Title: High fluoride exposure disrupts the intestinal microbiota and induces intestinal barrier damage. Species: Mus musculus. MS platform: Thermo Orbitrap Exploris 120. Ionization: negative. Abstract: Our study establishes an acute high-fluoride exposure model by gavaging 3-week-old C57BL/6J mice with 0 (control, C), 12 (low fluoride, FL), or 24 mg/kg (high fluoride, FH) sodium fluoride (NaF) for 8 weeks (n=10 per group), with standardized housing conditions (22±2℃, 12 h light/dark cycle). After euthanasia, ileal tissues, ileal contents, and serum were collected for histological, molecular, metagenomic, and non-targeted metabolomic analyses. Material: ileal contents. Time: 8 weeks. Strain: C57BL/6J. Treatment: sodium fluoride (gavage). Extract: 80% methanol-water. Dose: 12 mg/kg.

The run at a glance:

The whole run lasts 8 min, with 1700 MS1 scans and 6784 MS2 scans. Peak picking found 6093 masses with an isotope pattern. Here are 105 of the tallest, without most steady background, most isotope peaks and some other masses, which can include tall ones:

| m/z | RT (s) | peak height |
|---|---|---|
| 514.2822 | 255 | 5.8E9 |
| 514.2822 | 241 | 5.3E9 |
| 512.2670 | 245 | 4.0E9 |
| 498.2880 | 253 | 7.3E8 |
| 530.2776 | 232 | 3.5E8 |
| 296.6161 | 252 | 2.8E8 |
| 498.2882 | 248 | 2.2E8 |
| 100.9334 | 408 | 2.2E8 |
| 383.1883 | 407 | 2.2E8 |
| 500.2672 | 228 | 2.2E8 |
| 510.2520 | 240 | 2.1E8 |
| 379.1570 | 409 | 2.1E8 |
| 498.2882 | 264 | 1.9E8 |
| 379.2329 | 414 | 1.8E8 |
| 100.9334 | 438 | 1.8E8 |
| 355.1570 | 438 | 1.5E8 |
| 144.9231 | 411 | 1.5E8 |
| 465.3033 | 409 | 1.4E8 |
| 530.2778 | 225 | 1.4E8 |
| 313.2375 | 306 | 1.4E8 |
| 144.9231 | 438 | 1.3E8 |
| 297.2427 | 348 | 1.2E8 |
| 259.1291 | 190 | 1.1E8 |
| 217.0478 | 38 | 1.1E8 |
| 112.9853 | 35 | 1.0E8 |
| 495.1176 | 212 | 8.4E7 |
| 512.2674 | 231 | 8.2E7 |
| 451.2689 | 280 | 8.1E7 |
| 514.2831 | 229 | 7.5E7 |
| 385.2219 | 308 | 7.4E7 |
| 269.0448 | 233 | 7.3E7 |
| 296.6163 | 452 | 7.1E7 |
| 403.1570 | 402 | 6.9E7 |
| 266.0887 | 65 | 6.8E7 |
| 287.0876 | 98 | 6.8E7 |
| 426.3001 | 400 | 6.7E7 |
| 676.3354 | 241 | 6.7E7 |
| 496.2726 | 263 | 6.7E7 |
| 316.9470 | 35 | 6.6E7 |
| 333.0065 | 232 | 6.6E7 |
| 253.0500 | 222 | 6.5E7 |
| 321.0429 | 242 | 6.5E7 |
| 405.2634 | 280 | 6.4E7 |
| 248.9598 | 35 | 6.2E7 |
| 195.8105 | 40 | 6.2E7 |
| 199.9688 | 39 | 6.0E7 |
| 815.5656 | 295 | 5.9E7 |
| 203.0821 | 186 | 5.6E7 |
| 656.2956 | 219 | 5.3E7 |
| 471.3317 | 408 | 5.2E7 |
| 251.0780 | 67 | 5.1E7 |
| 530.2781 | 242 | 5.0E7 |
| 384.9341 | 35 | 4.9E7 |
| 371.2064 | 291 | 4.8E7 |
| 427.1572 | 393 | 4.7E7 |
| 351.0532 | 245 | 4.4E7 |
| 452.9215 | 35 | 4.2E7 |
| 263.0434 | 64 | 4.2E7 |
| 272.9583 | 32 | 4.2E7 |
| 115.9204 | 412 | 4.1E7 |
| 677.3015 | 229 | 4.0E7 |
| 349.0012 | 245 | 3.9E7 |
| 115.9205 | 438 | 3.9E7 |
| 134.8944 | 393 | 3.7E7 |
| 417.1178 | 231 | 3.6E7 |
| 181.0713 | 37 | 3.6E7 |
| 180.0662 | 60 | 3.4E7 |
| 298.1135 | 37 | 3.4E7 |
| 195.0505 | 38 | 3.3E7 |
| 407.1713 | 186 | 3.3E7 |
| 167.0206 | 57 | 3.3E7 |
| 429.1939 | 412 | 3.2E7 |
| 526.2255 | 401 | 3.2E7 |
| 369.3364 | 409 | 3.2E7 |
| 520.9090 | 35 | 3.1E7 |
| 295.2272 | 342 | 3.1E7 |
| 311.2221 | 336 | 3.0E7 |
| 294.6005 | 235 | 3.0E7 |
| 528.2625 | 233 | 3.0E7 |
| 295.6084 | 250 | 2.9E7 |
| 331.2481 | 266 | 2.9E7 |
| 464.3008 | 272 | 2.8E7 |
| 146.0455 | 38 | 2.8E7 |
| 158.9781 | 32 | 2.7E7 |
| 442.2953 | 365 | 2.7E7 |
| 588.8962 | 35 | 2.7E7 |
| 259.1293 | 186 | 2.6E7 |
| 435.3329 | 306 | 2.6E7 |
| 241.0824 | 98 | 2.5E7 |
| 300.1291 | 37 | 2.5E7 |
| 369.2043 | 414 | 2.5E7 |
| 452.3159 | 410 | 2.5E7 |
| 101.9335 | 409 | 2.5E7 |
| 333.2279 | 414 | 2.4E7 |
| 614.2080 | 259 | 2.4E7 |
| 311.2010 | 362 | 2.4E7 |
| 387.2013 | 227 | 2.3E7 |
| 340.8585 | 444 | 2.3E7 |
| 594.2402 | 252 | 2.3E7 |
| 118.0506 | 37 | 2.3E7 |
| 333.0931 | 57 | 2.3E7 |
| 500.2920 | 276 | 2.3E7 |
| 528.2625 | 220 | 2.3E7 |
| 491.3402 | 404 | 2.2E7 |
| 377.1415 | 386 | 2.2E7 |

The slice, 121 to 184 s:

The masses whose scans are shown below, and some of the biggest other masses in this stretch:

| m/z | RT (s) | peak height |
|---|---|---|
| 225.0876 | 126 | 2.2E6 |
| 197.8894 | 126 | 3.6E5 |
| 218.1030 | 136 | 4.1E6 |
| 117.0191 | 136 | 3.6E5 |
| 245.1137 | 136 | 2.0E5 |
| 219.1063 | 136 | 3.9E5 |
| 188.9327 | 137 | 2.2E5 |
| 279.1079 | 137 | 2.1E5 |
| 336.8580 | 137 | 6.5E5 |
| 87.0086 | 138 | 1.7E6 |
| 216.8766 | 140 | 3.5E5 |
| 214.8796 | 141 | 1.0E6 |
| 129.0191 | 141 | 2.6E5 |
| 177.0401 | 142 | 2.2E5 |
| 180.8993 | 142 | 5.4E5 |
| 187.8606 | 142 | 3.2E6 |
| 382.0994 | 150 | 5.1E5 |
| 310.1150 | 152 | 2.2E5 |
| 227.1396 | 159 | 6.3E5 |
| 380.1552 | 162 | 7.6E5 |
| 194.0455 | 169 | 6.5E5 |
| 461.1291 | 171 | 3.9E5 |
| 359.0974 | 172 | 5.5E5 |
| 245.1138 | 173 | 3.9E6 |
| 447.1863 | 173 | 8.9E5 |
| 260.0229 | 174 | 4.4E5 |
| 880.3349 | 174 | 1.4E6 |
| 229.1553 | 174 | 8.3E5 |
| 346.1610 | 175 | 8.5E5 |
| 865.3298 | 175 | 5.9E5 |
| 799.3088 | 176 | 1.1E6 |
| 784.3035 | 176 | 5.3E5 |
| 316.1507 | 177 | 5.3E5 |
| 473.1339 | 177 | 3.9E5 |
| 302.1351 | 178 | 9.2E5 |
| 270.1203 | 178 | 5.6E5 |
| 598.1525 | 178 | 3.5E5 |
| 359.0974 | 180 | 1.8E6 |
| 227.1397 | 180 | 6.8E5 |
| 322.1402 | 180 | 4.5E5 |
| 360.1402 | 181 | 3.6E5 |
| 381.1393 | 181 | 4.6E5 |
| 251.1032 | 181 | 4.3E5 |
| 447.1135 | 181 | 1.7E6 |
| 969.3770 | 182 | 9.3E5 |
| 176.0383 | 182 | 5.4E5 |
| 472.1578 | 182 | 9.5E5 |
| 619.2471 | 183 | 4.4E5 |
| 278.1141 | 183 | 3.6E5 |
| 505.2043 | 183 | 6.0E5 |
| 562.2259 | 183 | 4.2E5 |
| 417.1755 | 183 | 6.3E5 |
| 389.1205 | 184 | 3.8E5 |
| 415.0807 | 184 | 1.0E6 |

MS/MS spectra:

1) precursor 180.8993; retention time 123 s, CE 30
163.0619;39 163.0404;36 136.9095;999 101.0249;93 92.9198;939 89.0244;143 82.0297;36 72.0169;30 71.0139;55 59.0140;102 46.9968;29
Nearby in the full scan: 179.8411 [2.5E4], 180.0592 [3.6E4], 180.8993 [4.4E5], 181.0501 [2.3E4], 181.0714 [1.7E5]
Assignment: Likely inorganic or metal-containing ion. A better scan would help confirm this. Confidence 0.78.

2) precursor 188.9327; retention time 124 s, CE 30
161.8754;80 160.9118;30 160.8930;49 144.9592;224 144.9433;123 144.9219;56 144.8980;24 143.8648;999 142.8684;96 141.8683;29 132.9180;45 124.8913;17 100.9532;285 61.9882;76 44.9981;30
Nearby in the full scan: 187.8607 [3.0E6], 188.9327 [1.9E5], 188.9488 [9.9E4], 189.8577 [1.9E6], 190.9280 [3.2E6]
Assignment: Likely inorganic or metal-containing ion. Confidence 0.80. The spectrum may be mixed.

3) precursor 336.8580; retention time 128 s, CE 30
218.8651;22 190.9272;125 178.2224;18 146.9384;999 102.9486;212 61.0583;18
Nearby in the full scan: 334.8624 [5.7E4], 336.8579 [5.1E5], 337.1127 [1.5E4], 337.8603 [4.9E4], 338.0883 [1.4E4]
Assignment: Likely inorganic or metal-containing ion. Confidence 0.80.

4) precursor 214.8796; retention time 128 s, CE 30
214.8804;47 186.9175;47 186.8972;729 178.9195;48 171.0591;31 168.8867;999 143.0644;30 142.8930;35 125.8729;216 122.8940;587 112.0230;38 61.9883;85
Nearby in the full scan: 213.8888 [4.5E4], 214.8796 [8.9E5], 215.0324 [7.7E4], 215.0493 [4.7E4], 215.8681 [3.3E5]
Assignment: Likely inorganic or metal-containing ion. Confidence 0.80.

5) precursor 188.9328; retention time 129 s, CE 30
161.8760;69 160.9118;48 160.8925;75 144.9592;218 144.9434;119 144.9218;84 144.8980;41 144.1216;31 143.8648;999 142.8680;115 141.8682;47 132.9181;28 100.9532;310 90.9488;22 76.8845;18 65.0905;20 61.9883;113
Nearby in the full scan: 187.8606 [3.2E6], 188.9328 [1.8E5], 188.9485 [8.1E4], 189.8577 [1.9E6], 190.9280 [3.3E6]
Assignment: Likely inorganic or metal-containing ion. Confidence 0.80. The spectrum may be mixed.

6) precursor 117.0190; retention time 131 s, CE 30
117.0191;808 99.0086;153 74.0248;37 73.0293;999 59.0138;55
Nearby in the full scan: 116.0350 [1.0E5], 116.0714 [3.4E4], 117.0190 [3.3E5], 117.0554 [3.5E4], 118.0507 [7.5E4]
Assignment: Assigned ions: 99.0086 C4H3O3-, 73.0293 C3H5O2-, 59.0138 C2H3O2-. The ion is C4H5O4-. Confidence 1.00.

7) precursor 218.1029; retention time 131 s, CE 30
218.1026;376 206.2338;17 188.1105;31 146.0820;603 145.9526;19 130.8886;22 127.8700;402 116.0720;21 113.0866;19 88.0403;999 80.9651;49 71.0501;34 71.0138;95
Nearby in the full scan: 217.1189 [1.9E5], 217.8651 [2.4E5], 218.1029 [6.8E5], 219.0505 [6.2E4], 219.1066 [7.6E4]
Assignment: Assigned ions: 146.0820 C6H12NO3-, 88.0403 C3H6NO2-, 71.0138 C3H3O2-. Putatively pantothenic acid (C9H17NO5, [M-H]-): CC(C)(CO)C(O)C(=O)NCCC(=O)O

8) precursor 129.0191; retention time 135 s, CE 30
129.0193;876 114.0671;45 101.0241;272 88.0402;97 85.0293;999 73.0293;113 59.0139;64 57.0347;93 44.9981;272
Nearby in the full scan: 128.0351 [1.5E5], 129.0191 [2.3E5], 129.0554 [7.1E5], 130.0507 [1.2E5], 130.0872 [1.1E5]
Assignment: Peaks explained: 101.0241 C4H5O3-, 85.0293 C4H5O2-, 73.0293 C3H5O2-, 59.0139 C2H3O2-, 57.0347 C3H5O-, 44.9981 CHO2-. The ion is C5H5O4-. Possibly formed in the source. Confidence 1.00.

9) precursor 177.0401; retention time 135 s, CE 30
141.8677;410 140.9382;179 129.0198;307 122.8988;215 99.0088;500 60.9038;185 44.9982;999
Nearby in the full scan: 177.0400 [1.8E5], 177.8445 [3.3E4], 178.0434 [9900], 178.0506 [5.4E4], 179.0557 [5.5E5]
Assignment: Assigned product ions: 129.0198 C5H5O4-, 99.0088 C4H3O3-, 44.9982 CHO2-. The ion is C6H9O6-. Confidence 1.00.

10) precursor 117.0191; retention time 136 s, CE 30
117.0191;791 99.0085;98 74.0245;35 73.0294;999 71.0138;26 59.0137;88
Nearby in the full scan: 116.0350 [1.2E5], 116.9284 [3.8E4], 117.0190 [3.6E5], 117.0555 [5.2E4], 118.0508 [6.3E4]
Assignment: Assigned product ions: 99.0085 C4H3O3-, 73.0294 C3H5O2-. The ion is C4H5O4-. Confidence 1.00.

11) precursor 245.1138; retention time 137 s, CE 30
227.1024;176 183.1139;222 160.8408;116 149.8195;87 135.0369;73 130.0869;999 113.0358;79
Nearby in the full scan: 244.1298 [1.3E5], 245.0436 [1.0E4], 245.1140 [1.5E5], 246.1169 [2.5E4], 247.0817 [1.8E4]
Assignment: Fragment formulas: 227.1024 C10H15N2O4-, 183.1139 C9H15N2O2-, 130.0869 C6H12NO2-. Likely formula C10H18N2O5 ([M-H]-, ion C10H17N2O5-). Confidence 0.95. Class: Carboxylic acids and derivatives.
Chance of each structure for C10H18N2O5 [M-H]-: aspartylleucine, CC(C)CC(NC(=O)C(N)CC(=O)O)C(=O)O: 0.16 | Asp-Ile, CCC(C)C(NC(=O)C(N)CC(=O)O)C(=O)O: 0.14 | something else: 0.70

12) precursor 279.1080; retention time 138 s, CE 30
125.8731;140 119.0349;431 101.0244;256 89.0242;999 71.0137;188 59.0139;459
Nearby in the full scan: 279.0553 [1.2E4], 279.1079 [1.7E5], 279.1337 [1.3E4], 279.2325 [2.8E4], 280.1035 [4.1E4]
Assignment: Assigned product ions: 119.0349 C4H7O4-, 89.0242 C3H5O3-, 59.0139 C2H3O2-. The ion is C11H19O8-. Confidence 1.00.

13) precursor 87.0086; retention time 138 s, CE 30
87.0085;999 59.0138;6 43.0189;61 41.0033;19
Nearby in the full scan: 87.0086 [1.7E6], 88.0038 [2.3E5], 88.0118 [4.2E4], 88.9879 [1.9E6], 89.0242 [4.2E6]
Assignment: Fragments: 59.0138 C2H3O2-, 43.0189 C2H3O-, 41.0033 C2HO-. The ion is C3H3O3-. Confidence 1.00.

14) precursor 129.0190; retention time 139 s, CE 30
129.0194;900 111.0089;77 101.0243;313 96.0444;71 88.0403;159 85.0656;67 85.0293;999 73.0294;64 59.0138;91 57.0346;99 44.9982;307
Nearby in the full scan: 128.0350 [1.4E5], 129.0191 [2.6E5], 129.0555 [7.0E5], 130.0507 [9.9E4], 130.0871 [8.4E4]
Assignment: Assigned ions: 101.0243 C4H5O3-, 85.0293 C4H5O2-, 44.9982 CHO2-. The ion is C5H5O4-. Possibly formed in the source. Confidence 1.00.

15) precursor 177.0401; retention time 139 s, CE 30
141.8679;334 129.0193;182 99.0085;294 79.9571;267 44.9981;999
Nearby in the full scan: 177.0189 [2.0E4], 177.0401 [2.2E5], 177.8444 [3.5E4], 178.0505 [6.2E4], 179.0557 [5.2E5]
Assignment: Fragments: 129.0193 C5H5O4-, 99.0085 C4H3O3-, 44.9981 CHO2-. The ion is C6H9O6-. Confidence 1.00.

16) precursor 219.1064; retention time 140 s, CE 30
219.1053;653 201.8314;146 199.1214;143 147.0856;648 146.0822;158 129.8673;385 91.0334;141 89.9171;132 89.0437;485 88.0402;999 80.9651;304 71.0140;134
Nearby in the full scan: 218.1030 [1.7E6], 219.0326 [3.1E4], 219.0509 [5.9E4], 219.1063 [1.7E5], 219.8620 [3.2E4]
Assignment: The ion is C9H16NO5-. What was isolated is the M+1 isotope of that ion.

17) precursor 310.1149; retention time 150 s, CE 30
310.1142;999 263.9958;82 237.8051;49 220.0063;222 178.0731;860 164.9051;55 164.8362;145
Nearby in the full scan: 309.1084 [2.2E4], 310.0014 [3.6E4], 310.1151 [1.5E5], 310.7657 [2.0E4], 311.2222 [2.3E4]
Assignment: Precursor loses C5H8O4 to 178.0731. [M-H]- of C12H17N5O5; a weak lead is N2,N2-Dimethylguanosine, CN(C)c1nc2c(ncn2C2OC(CO)C(O)C2O)c(=O)[nH]1 or something close to it. Confidence 0.58.
Chance of each structure for C12H17N5O5 [M-H]-: N2,N2-Dimethylguanosine, CN(C)c1nc2c(ncn2C2OC(CO)C(O)C2O)c(=O)[nH]1: 0.17 | CCNc1nc2c(=O)[nH]cnc2n1C1OC(CO)C(O)C1O: 0.04 | CCNc1nc2c(ncn2C2OC(CO)C(O)C2O)c(=O)[nH]1: 0.03 | something else: 0.76

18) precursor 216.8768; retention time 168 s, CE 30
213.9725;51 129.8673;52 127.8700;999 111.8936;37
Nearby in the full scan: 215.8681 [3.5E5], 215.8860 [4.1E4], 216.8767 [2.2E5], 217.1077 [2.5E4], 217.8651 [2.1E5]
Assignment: Likely inorganic or metal-containing ion. Confidence 0.65.

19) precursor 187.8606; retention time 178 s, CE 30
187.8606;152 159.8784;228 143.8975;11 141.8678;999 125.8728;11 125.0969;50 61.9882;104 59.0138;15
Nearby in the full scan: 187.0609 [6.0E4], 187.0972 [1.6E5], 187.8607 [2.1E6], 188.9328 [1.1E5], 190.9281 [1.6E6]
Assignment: Likely inorganic or metal-containing ion. Confidence 0.80.

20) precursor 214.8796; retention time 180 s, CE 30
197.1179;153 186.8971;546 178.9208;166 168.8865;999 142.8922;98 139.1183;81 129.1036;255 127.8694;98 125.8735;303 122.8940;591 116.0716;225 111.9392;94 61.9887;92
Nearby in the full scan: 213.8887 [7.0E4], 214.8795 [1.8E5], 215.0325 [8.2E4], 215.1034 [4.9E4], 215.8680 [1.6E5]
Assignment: Likely inorganic or metal-containing ion. Confidence 0.80. The spectrum may be mixed.

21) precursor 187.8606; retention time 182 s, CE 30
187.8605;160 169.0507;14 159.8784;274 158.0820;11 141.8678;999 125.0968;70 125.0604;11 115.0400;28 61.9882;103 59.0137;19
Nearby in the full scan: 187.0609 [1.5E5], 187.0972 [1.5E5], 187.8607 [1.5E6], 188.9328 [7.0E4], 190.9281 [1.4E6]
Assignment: Likely inorganic or metal-containing ion. Confidence 0.80.

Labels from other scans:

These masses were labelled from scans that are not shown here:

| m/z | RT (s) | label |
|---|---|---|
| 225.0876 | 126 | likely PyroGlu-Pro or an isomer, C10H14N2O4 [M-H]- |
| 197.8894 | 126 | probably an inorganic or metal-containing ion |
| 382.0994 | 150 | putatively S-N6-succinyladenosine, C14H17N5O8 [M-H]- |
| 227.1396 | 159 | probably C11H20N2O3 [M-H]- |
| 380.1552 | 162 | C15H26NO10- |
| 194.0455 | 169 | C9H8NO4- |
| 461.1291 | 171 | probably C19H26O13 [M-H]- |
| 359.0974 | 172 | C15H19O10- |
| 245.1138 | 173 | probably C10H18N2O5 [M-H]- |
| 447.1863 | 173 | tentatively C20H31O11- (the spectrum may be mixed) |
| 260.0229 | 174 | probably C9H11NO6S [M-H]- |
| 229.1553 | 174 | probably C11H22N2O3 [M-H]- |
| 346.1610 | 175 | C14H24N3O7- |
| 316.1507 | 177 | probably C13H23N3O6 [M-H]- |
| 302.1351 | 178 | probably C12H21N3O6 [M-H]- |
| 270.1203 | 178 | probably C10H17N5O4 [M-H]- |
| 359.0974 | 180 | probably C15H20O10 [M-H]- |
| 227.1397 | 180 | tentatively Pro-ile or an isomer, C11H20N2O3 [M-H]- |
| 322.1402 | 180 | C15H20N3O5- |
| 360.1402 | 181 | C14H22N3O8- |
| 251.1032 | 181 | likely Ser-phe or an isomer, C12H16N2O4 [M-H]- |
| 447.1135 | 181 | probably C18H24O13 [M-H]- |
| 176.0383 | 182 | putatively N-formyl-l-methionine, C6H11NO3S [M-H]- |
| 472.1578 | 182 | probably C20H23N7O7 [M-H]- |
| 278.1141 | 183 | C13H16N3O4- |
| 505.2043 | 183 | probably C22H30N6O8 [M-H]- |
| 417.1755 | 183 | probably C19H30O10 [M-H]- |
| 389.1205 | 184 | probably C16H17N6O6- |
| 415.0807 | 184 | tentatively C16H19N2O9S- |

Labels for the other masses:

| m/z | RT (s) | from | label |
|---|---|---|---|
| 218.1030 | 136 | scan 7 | putatively pantothenic acid, C9H17NO5 [M-H]- |
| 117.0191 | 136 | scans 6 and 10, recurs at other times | C4H5O4- (perhaps background, or a peak's tail) |
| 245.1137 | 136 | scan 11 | probably C10H18N2O5 [M-H]- |
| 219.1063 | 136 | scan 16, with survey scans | probably an isotope peak of 218.1030 |
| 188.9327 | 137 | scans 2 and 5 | probably an inorganic or metal-containing ion |
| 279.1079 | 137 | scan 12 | C11H19O8- |
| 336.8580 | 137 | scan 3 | probably an inorganic or metal-containing ion |
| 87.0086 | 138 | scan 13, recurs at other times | C3H3O3- (perhaps background, or a peak's tail) |
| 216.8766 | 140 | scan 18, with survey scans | probably an isotope peak of 214.8796 |
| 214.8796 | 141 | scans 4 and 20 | probably an inorganic or metal-containing ion |
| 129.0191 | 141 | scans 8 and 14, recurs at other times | C5H5O4- (perhaps background, or a peak's tail) |
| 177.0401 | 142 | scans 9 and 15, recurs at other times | C6H9O6- (perhaps background, or a peak's tail) |
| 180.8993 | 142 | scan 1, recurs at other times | probably an inorganic or metal-containing ion (perhaps background, or a peak's tail) |
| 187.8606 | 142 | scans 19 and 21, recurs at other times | probably an inorganic or metal-containing ion (perhaps background, or a peak's tail) |
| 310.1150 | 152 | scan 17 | tentatively N2,N2-Dimethylguanosine or an isomer, C12H17N5O5 [M-H]- |
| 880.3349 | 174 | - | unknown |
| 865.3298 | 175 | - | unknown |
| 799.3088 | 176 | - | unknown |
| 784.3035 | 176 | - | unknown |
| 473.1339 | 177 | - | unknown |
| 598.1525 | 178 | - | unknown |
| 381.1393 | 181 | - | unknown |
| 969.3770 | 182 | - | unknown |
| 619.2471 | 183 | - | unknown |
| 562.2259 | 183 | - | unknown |